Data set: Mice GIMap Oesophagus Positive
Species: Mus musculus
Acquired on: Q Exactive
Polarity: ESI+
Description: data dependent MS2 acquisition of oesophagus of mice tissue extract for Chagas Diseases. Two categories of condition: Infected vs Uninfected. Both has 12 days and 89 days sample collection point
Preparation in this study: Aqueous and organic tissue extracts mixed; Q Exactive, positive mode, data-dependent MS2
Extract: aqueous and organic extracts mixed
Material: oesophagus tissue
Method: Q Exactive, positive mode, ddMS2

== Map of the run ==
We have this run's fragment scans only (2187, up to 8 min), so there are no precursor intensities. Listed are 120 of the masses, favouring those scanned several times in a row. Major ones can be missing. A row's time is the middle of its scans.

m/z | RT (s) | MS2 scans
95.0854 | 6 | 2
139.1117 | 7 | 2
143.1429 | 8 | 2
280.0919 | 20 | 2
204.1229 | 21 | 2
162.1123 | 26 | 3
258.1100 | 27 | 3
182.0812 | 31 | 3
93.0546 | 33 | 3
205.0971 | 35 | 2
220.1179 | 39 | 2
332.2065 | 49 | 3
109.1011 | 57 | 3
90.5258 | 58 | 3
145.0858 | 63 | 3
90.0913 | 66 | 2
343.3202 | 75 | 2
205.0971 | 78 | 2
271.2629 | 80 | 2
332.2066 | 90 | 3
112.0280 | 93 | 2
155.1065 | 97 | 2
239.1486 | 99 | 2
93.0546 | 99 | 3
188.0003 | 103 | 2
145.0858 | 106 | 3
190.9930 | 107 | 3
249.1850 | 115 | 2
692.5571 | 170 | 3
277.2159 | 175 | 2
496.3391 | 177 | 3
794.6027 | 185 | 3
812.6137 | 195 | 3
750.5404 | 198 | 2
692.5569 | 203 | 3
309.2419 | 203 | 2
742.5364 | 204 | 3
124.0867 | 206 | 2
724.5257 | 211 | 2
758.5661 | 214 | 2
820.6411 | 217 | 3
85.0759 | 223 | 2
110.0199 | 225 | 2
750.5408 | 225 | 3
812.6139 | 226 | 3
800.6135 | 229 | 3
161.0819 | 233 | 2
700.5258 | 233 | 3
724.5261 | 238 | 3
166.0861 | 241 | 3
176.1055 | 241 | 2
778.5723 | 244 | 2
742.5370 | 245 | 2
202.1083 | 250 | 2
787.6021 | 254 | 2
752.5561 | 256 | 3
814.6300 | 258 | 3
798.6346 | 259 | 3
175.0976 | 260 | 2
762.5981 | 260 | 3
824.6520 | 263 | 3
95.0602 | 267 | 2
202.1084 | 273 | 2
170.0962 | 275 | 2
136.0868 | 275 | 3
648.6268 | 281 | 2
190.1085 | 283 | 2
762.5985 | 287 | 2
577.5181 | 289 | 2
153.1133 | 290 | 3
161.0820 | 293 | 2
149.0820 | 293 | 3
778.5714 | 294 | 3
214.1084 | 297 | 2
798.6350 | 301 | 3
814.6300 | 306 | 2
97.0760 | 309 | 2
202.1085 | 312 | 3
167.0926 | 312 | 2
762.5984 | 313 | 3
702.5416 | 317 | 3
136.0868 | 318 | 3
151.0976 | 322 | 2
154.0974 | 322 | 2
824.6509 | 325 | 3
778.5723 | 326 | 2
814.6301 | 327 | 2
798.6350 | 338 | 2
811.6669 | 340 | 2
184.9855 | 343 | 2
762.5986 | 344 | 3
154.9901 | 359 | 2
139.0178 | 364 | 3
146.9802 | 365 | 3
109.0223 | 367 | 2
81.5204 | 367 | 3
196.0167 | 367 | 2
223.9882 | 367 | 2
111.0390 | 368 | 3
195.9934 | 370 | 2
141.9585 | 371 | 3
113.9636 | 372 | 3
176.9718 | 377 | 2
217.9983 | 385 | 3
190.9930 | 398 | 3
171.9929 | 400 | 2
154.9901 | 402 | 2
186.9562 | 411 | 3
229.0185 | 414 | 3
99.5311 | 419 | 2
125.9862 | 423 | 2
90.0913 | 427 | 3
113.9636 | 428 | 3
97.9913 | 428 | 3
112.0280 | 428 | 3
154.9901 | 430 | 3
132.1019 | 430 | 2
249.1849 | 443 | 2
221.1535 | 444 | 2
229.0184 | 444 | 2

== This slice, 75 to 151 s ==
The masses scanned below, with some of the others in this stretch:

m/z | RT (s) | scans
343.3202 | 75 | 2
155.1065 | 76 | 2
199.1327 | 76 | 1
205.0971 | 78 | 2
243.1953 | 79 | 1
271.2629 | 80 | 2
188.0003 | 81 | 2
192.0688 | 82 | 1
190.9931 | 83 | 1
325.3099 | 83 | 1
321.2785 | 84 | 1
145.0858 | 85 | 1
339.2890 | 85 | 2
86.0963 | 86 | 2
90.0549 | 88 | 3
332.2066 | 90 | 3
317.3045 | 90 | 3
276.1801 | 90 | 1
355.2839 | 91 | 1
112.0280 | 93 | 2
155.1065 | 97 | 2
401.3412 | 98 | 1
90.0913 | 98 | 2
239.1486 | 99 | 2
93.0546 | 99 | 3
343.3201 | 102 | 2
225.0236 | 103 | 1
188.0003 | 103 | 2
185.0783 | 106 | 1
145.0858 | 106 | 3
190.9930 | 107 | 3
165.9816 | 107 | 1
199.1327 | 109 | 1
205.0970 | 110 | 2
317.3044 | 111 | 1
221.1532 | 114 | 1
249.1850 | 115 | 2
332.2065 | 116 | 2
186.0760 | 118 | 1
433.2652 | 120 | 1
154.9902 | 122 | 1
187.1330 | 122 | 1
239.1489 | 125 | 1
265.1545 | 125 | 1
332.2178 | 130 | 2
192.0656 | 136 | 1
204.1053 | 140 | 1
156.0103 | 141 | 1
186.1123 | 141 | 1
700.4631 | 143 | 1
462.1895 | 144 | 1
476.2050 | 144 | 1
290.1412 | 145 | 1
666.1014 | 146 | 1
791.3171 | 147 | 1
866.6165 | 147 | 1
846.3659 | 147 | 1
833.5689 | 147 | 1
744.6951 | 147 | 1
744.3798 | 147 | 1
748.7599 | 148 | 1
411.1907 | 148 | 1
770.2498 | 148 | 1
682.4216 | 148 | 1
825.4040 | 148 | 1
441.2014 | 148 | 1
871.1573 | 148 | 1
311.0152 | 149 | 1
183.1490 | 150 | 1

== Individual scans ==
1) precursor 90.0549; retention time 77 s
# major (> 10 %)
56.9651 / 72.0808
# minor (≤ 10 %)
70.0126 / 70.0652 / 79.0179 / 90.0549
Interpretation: Ion formula C3H8NO2+; adduct and structure open. Some main peaks are unassigned, so the spectrum may be mixed.

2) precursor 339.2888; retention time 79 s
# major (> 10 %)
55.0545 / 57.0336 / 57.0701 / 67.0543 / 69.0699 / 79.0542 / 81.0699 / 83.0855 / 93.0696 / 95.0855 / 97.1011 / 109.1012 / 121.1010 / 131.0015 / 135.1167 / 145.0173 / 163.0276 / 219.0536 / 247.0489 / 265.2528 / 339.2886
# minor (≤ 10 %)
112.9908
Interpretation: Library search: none. Formula: undetermined. Small ions: 135.1167 C10H15+, 121.1010 C9H13+, 109.1012 C8H13+, 97.1011 C7H13+, 95.0855 C7H11+, 93.0696 C7H9+, 83.0855 C6H11+, 81.0699 C6H9+, 79.0542 C6H7+, 69.0699 C5H9+, 67.0543 C5H7+, 57.0701 C4H9+, 57.0336 C3H5O+, 55.0545 C4H7+.

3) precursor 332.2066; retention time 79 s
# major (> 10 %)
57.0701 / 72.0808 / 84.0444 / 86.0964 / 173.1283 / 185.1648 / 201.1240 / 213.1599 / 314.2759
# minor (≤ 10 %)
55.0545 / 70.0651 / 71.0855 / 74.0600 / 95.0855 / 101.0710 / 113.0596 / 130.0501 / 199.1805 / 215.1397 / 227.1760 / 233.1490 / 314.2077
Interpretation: Ion formula probably C16H30NO6+. A better scan would help confirm this. (p = 0.65).
Fragment ions: 130.0501 = C5H8NO3+; 113.0596 = C6H9O2+; 95.0855 = C7H11+; 86.0964 = C5H12N+; 84.0444 = C4H6NO+; 74.0600 = C3H8NO+; 72.0808 = C4H10N+; 71.0855 = C5H11+; 70.0651 = C4H8N+; 57.0701 = C4H9+; 55.0545 = C4H7+

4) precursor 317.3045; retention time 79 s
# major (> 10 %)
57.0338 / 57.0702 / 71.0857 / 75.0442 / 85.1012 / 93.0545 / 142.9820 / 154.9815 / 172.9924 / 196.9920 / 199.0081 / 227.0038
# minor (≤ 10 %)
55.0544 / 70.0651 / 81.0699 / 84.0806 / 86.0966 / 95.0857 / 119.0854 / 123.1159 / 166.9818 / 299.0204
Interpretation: Likely the lipid MG O-16:0 (C19H40O3, [M+H]+). (p = 0.84).
Fragment ions: 123.1159 = C9H15+; 95.0857 = C7H11+; 93.0545 = C3H9O3+; 85.1012 = C6H13+; 81.0699 = C6H9+; 75.0442 = C3H7O2+; 71.0857 = C5H11+; 57.0702 = C4H9+; 57.0338 = C3H5O+; 55.0544 = C4H7+

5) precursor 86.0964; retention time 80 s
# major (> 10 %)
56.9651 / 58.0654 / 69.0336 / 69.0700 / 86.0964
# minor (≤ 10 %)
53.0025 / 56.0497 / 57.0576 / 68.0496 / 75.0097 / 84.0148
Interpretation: Ion C5H12N+, likely [M+H]+ of C5H11N; structure open. (p = 0.80).
Fragment ions: 86.0964 = C5H12N+ (precursor); 69.0700 = C5H9+ (NH3 lost); 58.0654 = C3H8N+ (C2H4 lost); 56.0497 = C3H6N+ (C2H6 lost)
Chance of each structure for C5H11N [M+H]+: 9% pentan-2-imine, CCCC(C)=N; 6% Piperidine, C1CCNCC1; 3% 2-methylbutan-1-imine, CCC(C)C=N; 82% not listed

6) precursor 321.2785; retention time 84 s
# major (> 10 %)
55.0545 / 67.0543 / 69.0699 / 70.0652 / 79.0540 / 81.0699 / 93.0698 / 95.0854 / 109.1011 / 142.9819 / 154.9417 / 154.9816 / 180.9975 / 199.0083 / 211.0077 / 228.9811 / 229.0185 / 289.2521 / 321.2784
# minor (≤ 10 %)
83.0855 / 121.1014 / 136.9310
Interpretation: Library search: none. Formula: undetermined. Precursor loses CH4O to 289.2521. Small ions: 121.1014 C9H13+, 109.1011 C8H13+, 95.0854 C7H11+, 93.0698 C7H9+, 83.0855 C6H11+, 81.0699 C6H9+, 79.0540 C6H7+, 70.0652 C4H8N+, 69.0699 C5H9+, 67.0543 C5H7+, 55.0545 C4H7+.

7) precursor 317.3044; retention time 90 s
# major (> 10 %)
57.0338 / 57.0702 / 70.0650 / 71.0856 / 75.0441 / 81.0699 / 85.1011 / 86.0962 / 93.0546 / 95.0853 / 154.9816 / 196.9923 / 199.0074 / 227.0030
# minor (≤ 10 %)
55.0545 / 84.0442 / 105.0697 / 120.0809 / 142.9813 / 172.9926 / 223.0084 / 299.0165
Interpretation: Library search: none. Formula: undetermined. Small ions: 105.0697 C8H9+, 95.0853 C7H11+, 93.0546 C3H9O3+, 86.0962 C5H12N+, 85.1011 C6H13+, 84.0442 C4H6NO+, 81.0699 C6H9+, 75.0441 C3H7O2+, 71.0856 C5H11+, 70.0650 C4H8N+, 57.0702 C4H9+, 57.0338 C3H5O+, 55.0545 C4H7+. Commonly read as 86.0962 (leucine or isoleucine immonium), 70.0650 (proline immonium), though other structures fit.

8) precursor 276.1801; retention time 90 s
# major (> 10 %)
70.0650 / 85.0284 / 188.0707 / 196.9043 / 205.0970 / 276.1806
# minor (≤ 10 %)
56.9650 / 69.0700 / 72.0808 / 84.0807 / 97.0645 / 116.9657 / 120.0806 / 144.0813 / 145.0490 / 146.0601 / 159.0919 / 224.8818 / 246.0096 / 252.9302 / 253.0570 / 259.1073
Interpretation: A weak lead: CAR 6:0;O, C13H25NO5, [M+H]+. A better scan would help confirm this. (p = 0.51).
Fragment ions: 276.1806 = C13H26NO5+ (precursor); 146.0601 = C9H8NO+; 145.0490 = C6H9O4+; 120.0806 = C8H10N+; 97.0645 = C6H9O+; 85.0284 = C4H5O2+; 84.0807 = C5H10N+; 70.0650 = C4H8N+; 69.0700 = C5H9+

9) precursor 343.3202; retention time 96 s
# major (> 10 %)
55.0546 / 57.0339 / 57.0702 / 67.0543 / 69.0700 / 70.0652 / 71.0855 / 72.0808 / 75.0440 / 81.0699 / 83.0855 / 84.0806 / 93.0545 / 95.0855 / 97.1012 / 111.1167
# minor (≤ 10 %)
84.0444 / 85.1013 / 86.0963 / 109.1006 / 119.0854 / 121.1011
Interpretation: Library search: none. Formula: undetermined. Small ions: 121.1011 C9H13+, 119.0854 C9H11+, 111.1167 C8H15+, 109.1006 C8H13+, 97.1012 C7H13+, 95.0855 C7H11+, 93.0545 C3H9O3+, 86.0963 C5H12N+, 85.1013 C6H13+, 84.0806 C5H10N+, 84.0444 C4H6NO+, 83.0855 C6H11+, 81.0699 C6H9+, 75.0440 C3H7O2+, 72.0808 C4H10N+, 71.0855 C5H11+, 70.0652 C4H8N+, 69.0700 C5H9+, 67.0543 C5H7+, 57.0702 C4H9+, 57.0339 C3H5O+, 55.0546 C4H7+. Commonly read as 70.0652 (proline immonium), though other structures fit.

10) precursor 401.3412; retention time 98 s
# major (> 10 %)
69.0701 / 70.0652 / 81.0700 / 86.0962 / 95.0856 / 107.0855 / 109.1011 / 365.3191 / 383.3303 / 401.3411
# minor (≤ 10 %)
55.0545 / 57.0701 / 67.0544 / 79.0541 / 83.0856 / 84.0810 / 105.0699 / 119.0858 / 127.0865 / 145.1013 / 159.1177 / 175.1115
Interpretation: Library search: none. Formula: undetermined. Precursor loses H2O to 383.3303. Small ions: 145.1013 C11H13+, 127.0865 C6H11N2O+, 119.0858 C9H11+, 109.1011 C8H13+, 107.0855 C8H11+, 105.0699 C8H9+, 95.0856 C7H11+, 86.0962 C5H12N+, 84.0810 C5H10N+, 83.0856 C6H11+, 81.0700 C6H9+, 79.0541 C6H7+, 70.0652 C4H8N+, 69.0701 C5H9+, 67.0544 C5H7+, 57.0701 C4H9+, 55.0545 C4H7+. Commonly read as 86.0962 (leucine or isoleucine immonium), 70.0652 (proline immonium), though other structures fit.

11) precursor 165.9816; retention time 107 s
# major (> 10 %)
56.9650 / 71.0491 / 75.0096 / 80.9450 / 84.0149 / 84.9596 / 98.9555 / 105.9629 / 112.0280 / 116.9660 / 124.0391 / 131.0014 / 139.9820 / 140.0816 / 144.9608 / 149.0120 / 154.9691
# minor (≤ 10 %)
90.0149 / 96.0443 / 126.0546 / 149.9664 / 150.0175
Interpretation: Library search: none. Formula: undetermined.

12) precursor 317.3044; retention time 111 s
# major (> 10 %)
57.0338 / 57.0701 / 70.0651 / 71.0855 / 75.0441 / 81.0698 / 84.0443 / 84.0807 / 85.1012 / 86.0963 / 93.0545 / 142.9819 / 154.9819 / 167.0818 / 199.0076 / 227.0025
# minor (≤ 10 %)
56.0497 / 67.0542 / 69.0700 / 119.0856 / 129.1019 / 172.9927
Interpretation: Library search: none. Formula: undetermined. Small ions: 93.0545 C3H9O3+, 86.0963 C5H12N+, 85.1012 C6H13+, 84.0807 C5H10N+, 84.0443 C4H6NO+, 81.0698 C6H9+, 75.0441 C3H7O2+, 71.0855 C5H11+, 70.0651 C4H8N+, 69.0700 C5H9+, 67.0542 C5H7+, 57.0701 C4H9+, 57.0338 C3H5O+, 56.0497 C3H6N+. Commonly read as 86.0963 (leucine or isoleucine immonium), 84.0807 (lysine or pipecolate immonium), 84.0443 (glutamate or glutamine fragment), though other structures fit.

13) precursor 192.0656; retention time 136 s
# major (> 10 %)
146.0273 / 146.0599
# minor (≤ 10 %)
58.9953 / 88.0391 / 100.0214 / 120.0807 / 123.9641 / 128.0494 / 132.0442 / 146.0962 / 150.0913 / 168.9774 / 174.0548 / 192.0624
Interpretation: Tentatively 5-hydroxyindole-3-acetic acid, O=C(O)Cc1c[nH]c2ccc(O)cc12 or a related isomer (C10H9NO3, [M+H]+). (p = 0.70).
Fragment ions: 174.0548 = C10H8NO2+ (H2O lost); 146.0599 = C9H8NO+ (CH2O2 lost); 120.0807 = C8H10N+ (C2O3 lost)
Chance of each structure for C10H9NO3 [M+H]+: 36% 5-hydroxyindole-3-acetic acid, O=C(O)Cc1c[nH]c2ccc(O)cc12; 7% (2-oxo-2,3-dihydro-1H-indol-3-yl)acetic acid, O=C(O)CC1C(O)=Nc2ccccc21; 57% not listed

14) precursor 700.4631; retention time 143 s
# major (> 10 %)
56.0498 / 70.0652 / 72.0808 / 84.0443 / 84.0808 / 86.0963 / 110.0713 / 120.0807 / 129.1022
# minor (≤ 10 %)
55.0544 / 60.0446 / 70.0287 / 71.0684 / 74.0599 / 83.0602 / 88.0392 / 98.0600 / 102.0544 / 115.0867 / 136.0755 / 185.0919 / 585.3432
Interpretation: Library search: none. Tentative formulas, best first: C38H62N5O7+ 0.12. Small ions: 136.0755 C8H10NO+, 129.1022 C6H13N2O+, 120.0807 C8H10N+, 110.0713 C5H8N3+, 102.0544 C4H8NO2+, 86.0963 C5H12N+, 84.0808 C5H10N+, 84.0443 C4H6NO+, 72.0808 C4H10N+, 70.0652 C4H8N+, 56.0498 C3H6N+. Commonly read as 110.0713 (histidine immonium), 84.0808 (lysine or pipecolate immonium), 84.0443 (glutamate or glutamine fragment), though other structures fit.

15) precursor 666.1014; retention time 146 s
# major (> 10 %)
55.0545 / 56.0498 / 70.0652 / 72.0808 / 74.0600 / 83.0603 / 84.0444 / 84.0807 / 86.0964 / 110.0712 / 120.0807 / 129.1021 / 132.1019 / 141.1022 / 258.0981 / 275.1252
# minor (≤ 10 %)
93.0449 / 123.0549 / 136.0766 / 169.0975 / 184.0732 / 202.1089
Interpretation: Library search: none. Formula: undetermined. Small ions: 169.0975 C8H13N2O2+, 141.1022 C7H13N2O+, 132.1019 C6H14NO2+, 129.1021 C6H13N2O+, 123.0549 C6H7N2O+, 120.0807 C8H10N+, 110.0712 C5H8N3+, 93.0449 C5H5N2+, 86.0964 C5H12N+, 84.0807 C5H10N+, 84.0444 C4H6NO+, 83.0603 C4H7N2+, 74.0600 C3H8NO+, 72.0808 C4H10N+, 70.0652 C4H8N+, 56.0498 C3H6N+, 55.0545 C4H7+. Commonly read as 120.0807 (phenylalanine immonium), 110.0712 (histidine immonium), 84.0807 (lysine or pipecolate immonium), though other structures fit.

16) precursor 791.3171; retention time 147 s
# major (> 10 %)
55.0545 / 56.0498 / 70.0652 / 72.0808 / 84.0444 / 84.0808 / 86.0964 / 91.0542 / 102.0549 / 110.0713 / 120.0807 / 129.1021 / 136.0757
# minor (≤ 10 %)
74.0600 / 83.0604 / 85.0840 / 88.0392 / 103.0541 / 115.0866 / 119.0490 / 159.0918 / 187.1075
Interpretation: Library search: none. Formula: undetermined. Small ions: 159.0918 C10H11N2+, 136.0757 C8H10NO+, 129.1021 C6H13N2O+, 120.0807 C8H10N+, 115.0866 C5H11N2O+, 110.0713 C5H8N3+, 103.0541 C8H7+, 102.0549 C4H8NO2+, 91.0542 C7H7+, 88.0392 C3H6NO2+, 86.0964 C5H12N+, 84.0808 C5H10N+, 84.0444 C4H6NO+, 83.0604 C4H7N2+, 74.0600 C3H8NO+, 72.0808 C4H10N+, 70.0652 C4H8N+, 56.0498 C3H6N+, 55.0545 C4H7+. Commonly read as 136.0757 (tyrosine immonium), 120.0807 (phenylalanine immonium), 110.0713 (histidine immonium), though other structures fit.

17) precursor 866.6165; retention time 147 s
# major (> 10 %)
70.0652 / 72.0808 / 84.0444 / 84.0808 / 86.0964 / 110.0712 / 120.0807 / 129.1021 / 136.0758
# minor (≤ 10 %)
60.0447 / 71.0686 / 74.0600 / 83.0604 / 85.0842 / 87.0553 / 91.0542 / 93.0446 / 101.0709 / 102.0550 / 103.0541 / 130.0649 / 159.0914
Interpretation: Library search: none. Formula: undetermined. Small ions: 159.0914 C10H11N2+, 136.0758 C8H10NO+, 130.0649 C9H8N+, 129.1021 C6H13N2O+, 120.0807 C8H10N+, 110.0712 C5H8N3+, 103.0541 C8H7+, 102.0550 C4H8NO2+, 101.0709 C4H9N2O+, 91.0542 C7H7+, 87.0553 C3H7N2O+, 86.0964 C5H12N+, 84.0808 C5H10N+, 84.0444 C4H6NO+, 83.0604 C4H7N2+, 74.0600 C3H8NO+, 72.0808 C4H10N+, 70.0652 C4H8N+. Commonly read as 136.0758 (tyrosine immonium), 120.0807 (phenylalanine immonium), 110.0712 (histidine immonium), though other structures fit.

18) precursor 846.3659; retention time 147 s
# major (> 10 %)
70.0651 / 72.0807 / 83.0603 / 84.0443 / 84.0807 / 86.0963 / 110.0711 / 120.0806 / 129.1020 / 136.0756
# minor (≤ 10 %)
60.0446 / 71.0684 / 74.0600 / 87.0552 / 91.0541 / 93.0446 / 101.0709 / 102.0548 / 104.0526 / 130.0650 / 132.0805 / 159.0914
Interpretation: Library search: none. Formula: undetermined. Small ions: 159.0914 C10H11N2+, 136.0756 C8H10NO+, 130.0650 C9H8N+, 129.1020 C6H13N2O+, 120.0806 C8H10N+, 110.0711 C5H8N3+, 102.0548 C4H8NO2+, 101.0709 C4H9N2O+, 93.0446 C5H5N2+, 91.0541 C7H7+, 86.0963 C5H12N+, 84.0807 C5H10N+, 84.0443 C4H6NO+, 83.0603 C4H7N2+, 74.0600 C3H8NO+, 72.0807 C4H10N+, 70.0651 C4H8N+, 60.0446 C2H6NO+. Commonly read as 120.0806 (phenylalanine immonium), 110.0711 (histidine immonium), 86.0963 (leucine or isoleucine immonium), though other structures fit.

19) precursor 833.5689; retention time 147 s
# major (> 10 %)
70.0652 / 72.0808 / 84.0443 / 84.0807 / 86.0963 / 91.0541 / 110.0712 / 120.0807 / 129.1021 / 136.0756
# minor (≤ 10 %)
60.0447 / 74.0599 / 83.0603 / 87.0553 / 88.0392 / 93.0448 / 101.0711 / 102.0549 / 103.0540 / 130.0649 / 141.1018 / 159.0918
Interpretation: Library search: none. Formula: undetermined. Small ions: 159.0918 C10H11N2+, 136.0756 C8H10NO+, 130.0649 C9H8N+, 129.1021 C6H13N2O+, 120.0807 C8H10N+, 110.0712 C5H8N3+, 103.0540 C8H7+, 102.0549 C4H8NO2+, 101.0711 C4H9N2O+, 91.0541 C7H7+, 88.0392 C3H6NO2+, 87.0553 C3H7N2O+, 86.0963 C5H12N+, 84.0807 C5H10N+, 84.0443 C4H6NO+, 83.0603 C4H7N2+, 74.0599 C3H8NO+, 72.0808 C4H10N+, 70.0652 C4H8N+, 60.0447 C2H6NO+. Commonly read as 136.0756 (tyrosine immonium), 120.0807 (phenylalanine immonium), 110.0712 (histidine immonium), though other structures fit.

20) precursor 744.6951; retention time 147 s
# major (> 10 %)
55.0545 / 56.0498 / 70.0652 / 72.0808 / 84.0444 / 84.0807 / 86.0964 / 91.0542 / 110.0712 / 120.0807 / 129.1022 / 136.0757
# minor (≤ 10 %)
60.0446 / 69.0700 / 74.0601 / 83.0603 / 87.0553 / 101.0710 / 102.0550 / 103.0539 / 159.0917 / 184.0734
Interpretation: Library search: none. Formula: undetermined. Small ions: 159.0917 C10H11N2+, 136.0757 C8H10NO+, 129.1022 C6H13N2O+, 120.0807 C8H10N+, 110.0712 C5H8N3+, 103.0539 C8H7+, 102.0550 C4H8NO2+, 101.0710 C4H9N2O+, 91.0542 C7H7+, 87.0553 C3H7N2O+, 86.0964 C5H12N+, 84.0807 C5H10N+, 84.0444 C4H6NO+, 83.0603 C4H7N2+, 74.0601 C3H8NO+, 72.0808 C4H10N+, 70.0652 C4H8N+, 69.0700 C5H9+, 60.0446 C2H6NO+, 56.0498 C3H6N+, 55.0545 C4H7+. Commonly read as 136.0757 (tyrosine immonium), 120.0807 (phenylalanine immonium), 110.0712 (histidine immonium), though other structures fit.

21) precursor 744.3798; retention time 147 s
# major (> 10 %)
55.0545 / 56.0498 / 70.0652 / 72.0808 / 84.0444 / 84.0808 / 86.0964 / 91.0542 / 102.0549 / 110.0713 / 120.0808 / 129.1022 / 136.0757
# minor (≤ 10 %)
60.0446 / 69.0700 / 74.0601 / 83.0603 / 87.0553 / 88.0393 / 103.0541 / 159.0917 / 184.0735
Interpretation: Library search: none. Formula: undetermined. Small ions: 159.0917 C10H11N2+, 136.0757 C8H10NO+, 129.1022 C6H13N2O+, 120.0808 C8H10N+, 110.0713 C5H8N3+, 103.0541 C8H7+, 102.0549 C4H8NO2+, 91.0542 C7H7+, 88.0393 C3H6NO2+, 87.0553 C3H7N2O+, 86.0964 C5H12N+, 84.0808 C5H10N+, 84.0444 C4H6NO+, 83.0603 C4H7N2+, 74.0601 C3H8NO+, 72.0808 C4H10N+, 70.0652 C4H8N+, 69.0700 C5H9+, 60.0446 C2H6NO+, 56.0498 C3H6N+, 55.0545 C4H7+. Commonly read as 136.0757 (tyrosine immonium), 120.0808 (phenylalanine immonium), 110.0713 (histidine immonium), though other structures fit.

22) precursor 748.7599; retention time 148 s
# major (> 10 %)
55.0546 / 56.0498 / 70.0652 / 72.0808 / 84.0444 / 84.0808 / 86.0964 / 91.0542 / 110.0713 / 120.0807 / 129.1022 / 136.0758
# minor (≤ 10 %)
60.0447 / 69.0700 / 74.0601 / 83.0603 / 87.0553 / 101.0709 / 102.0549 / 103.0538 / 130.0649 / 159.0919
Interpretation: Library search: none. Formula: undetermined. Small ions: 159.0919 C10H11N2+, 136.0758 C8H10NO+, 130.0649 C9H8N+, 129.1022 C6H13N2O+, 120.0807 C8H10N+, 110.0713 C5H8N3+, 103.0538 C8H7+, 102.0549 C4H8NO2+, 101.0709 C4H9N2O+, 91.0542 C7H7+, 87.0553 C3H7N2O+, 86.0964 C5H12N+, 84.0808 C5H10N+, 84.0444 C4H6NO+, 83.0603 C4H7N2+, 74.0601 C3H8NO+, 72.0808 C4H10N+, 70.0652 C4H8N+, 69.0700 C5H9+, 60.0447 C2H6NO+, 56.0498 C3H6N+, 55.0546 C4H7+. Commonly read as 136.0758 (tyrosine immonium), 120.0807 (phenylalanine immonium), 110.0713 (histidine immonium), though other structures fit.

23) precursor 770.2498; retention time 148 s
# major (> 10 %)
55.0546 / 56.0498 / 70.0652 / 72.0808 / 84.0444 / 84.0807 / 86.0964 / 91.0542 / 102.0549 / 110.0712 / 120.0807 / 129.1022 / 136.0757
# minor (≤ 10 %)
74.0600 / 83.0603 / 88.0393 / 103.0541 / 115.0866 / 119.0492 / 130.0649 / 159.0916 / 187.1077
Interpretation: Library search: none. Formula: undetermined. Small ions: 159.0916 C10H11N2+, 136.0757 C8H10NO+, 130.0649 C9H8N+, 129.1022 C6H13N2O+, 120.0807 C8H10N+, 115.0866 C5H11N2O+, 110.0712 C5H8N3+, 103.0541 C8H7+, 102.0549 C4H8NO2+, 91.0542 C7H7+, 88.0393 C3H6NO2+, 86.0964 C5H12N+, 84.0807 C5H10N+, 84.0444 C4H6NO+, 83.0603 C4H7N2+, 74.0600 C3H8NO+, 72.0808 C4H10N+, 70.0652 C4H8N+, 56.0498 C3H6N+, 55.0546 C4H7+. Commonly read as 136.0757 (tyrosine immonium), 120.0807 (phenylalanine immonium), 110.0712 (histidine immonium), though other structures fit.

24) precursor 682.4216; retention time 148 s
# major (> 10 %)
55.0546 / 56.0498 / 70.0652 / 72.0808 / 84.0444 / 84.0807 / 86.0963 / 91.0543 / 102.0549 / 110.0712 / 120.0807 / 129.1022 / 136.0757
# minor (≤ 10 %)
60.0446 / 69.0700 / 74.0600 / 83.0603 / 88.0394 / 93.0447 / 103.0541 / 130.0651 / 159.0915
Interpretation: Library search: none. Formula: undetermined. Small ions: 159.0915 C10H11N2+, 136.0757 C8H10NO+, 130.0651 C9H8N+, 129.1022 C6H13N2O+, 120.0807 C8H10N+, 110.0712 C5H8N3+, 103.0541 C8H7+, 102.0549 C4H8NO2+, 93.0447 C5H5N2+, 91.0543 C7H7+, 88.0394 C3H6NO2+, 86.0963 C5H12N+, 84.0807 C5H10N+, 84.0444 C4H6NO+, 83.0603 C4H7N2+, 74.0600 C3H8NO+, 72.0808 C4H10N+, 70.0652 C4H8N+, 69.0700 C5H9+, 60.0446 C2H6NO+, 56.0498 C3H6N+, 55.0546 C4H7+. Commonly read as 136.0757 (tyrosine immonium), 120.0807 (phenylalanine immonium), 110.0712 (histidine immonium), though other structures fit.

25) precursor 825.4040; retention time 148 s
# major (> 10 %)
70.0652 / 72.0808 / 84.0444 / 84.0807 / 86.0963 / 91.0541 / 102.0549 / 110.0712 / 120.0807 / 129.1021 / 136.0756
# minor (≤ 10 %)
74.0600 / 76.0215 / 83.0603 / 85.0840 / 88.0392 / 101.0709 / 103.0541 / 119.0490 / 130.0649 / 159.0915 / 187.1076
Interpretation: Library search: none. Formula: undetermined. Small ions: 159.0915 C10H11N2+, 136.0756 C8H10NO+, 130.0649 C9H8N+, 129.1021 C6H13N2O+, 120.0807 C8H10N+, 110.0712 C5H8N3+, 103.0541 C8H7+, 102.0549 C4H8NO2+, 101.0709 C4H9N2O+, 91.0541 C7H7+, 88.0392 C3H6NO2+, 86.0963 C5H12N+, 84.0807 C5H10N+, 84.0444 C4H6NO+, 83.0603 C4H7N2+, 74.0600 C3H8NO+, 72.0808 C4H10N+, 70.0652 C4H8N+. Commonly read as 136.0756 (tyrosine immonium), 120.0807 (phenylalanine immonium), 110.0712 (histidine immonium), though other structures fit.

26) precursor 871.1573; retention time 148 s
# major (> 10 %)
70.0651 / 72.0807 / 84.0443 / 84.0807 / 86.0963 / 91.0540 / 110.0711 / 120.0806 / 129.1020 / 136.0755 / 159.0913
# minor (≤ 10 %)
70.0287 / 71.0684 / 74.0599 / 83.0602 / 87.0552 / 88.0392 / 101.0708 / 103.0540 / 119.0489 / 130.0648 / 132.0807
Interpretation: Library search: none. Formula: undetermined. Small ions: 159.0913 C10H11N2+, 136.0755 C8H10NO+, 132.0807 C9H10N+, 130.0648 C9H8N+, 129.1020 C6H13N2O+, 120.0806 C8H10N+, 110.0711 C5H8N3+, 103.0540 C8H7+, 101.0708 C4H9N2O+, 91.0540 C7H7+, 87.0552 C3H7N2O+, 86.0963 C5H12N+, 84.0807 C5H10N+, 84.0443 C4H6NO+, 83.0602 C4H7N2+, 74.0599 C3H8NO+, 72.0807 C4H10N+, 70.0651 C4H8N+. Commonly read as 136.0755 (tyrosine immonium), 120.0806 (phenylalanine immonium), 110.0711 (histidine immonium), though other structures fit.

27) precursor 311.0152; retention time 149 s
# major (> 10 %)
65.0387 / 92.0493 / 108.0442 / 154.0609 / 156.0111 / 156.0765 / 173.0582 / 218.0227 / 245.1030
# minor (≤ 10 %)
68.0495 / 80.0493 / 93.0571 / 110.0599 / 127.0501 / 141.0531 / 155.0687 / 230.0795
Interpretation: Possibly a dimer of the ion at 156.0111. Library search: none. Formula: undetermined. Small ions: 110.0599 C6H8NO+, 108.0442 C6H6NO+, 92.0493 C6H6N+, 68.0495 C4H6N+, 65.0387 C5H5+.

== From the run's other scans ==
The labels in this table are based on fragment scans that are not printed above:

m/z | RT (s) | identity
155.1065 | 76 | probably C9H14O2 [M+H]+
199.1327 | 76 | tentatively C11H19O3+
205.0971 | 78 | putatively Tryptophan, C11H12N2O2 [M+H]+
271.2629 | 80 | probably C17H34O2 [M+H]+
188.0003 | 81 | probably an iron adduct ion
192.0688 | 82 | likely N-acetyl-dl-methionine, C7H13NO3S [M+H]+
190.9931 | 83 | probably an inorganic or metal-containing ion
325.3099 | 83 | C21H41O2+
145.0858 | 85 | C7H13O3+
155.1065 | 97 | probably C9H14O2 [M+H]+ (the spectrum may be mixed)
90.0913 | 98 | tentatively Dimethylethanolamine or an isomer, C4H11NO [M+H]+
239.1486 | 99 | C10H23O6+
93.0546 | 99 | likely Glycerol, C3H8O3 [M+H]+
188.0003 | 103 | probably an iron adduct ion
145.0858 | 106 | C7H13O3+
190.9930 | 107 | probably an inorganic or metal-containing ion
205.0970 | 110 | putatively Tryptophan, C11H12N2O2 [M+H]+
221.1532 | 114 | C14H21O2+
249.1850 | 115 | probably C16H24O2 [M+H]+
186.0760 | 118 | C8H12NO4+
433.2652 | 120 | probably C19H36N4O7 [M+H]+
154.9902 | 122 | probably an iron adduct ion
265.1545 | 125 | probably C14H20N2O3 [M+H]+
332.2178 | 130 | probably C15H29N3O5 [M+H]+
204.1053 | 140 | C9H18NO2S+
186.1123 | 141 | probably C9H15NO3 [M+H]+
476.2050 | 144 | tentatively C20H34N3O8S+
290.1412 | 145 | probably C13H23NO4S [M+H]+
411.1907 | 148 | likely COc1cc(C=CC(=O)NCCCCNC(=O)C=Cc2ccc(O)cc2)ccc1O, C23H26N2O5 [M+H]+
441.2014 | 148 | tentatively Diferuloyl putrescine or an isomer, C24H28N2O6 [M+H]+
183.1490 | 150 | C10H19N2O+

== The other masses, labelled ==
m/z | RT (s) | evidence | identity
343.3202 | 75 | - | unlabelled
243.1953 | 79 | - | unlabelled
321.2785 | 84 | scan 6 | unlabelled
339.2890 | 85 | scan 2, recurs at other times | unlabelled (perhaps background, or a peak's tail)
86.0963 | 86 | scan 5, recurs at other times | probably C5H11N [M+H]+ (perhaps background, or a peak's tail)
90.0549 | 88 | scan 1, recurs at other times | probably C3H8NO2+ (the spectrum may be mixed) (perhaps background, or a peak's tail)
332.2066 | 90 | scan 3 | tentatively C16H30NO6+
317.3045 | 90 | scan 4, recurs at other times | likely MG O-16:0, C19H40O3 [M+H]+ (perhaps background, or a peak's tail)
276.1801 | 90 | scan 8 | tentatively CAR 6:0;O, C13H25NO5 [M+H]+
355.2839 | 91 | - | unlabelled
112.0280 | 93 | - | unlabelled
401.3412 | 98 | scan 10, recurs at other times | unlabelled (perhaps background, or a peak's tail)
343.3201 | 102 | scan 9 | unlabelled
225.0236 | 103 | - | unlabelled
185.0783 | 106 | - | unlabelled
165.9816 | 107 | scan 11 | unlabelled
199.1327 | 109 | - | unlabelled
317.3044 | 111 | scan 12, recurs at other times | unlabelled (perhaps background, or a peak's tail)
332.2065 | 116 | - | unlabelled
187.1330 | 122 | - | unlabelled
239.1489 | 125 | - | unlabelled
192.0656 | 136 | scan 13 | tentatively 5-hydroxyindole-3-acetic acid or an isomer, C10H9NO3 [M+H]+
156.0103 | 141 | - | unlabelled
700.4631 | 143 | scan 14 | unlabelled
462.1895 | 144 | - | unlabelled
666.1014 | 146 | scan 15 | unlabelled
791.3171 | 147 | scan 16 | unlabelled
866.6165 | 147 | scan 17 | unlabelled
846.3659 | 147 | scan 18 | unlabelled
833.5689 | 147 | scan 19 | unlabelled
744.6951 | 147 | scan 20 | unlabelled
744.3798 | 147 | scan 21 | unlabelled
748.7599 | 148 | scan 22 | unlabelled
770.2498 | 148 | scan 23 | unlabelled
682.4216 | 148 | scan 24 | unlabelled
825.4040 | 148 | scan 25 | unlabelled
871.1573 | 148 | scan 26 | unlabelled
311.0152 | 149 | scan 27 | unlabelled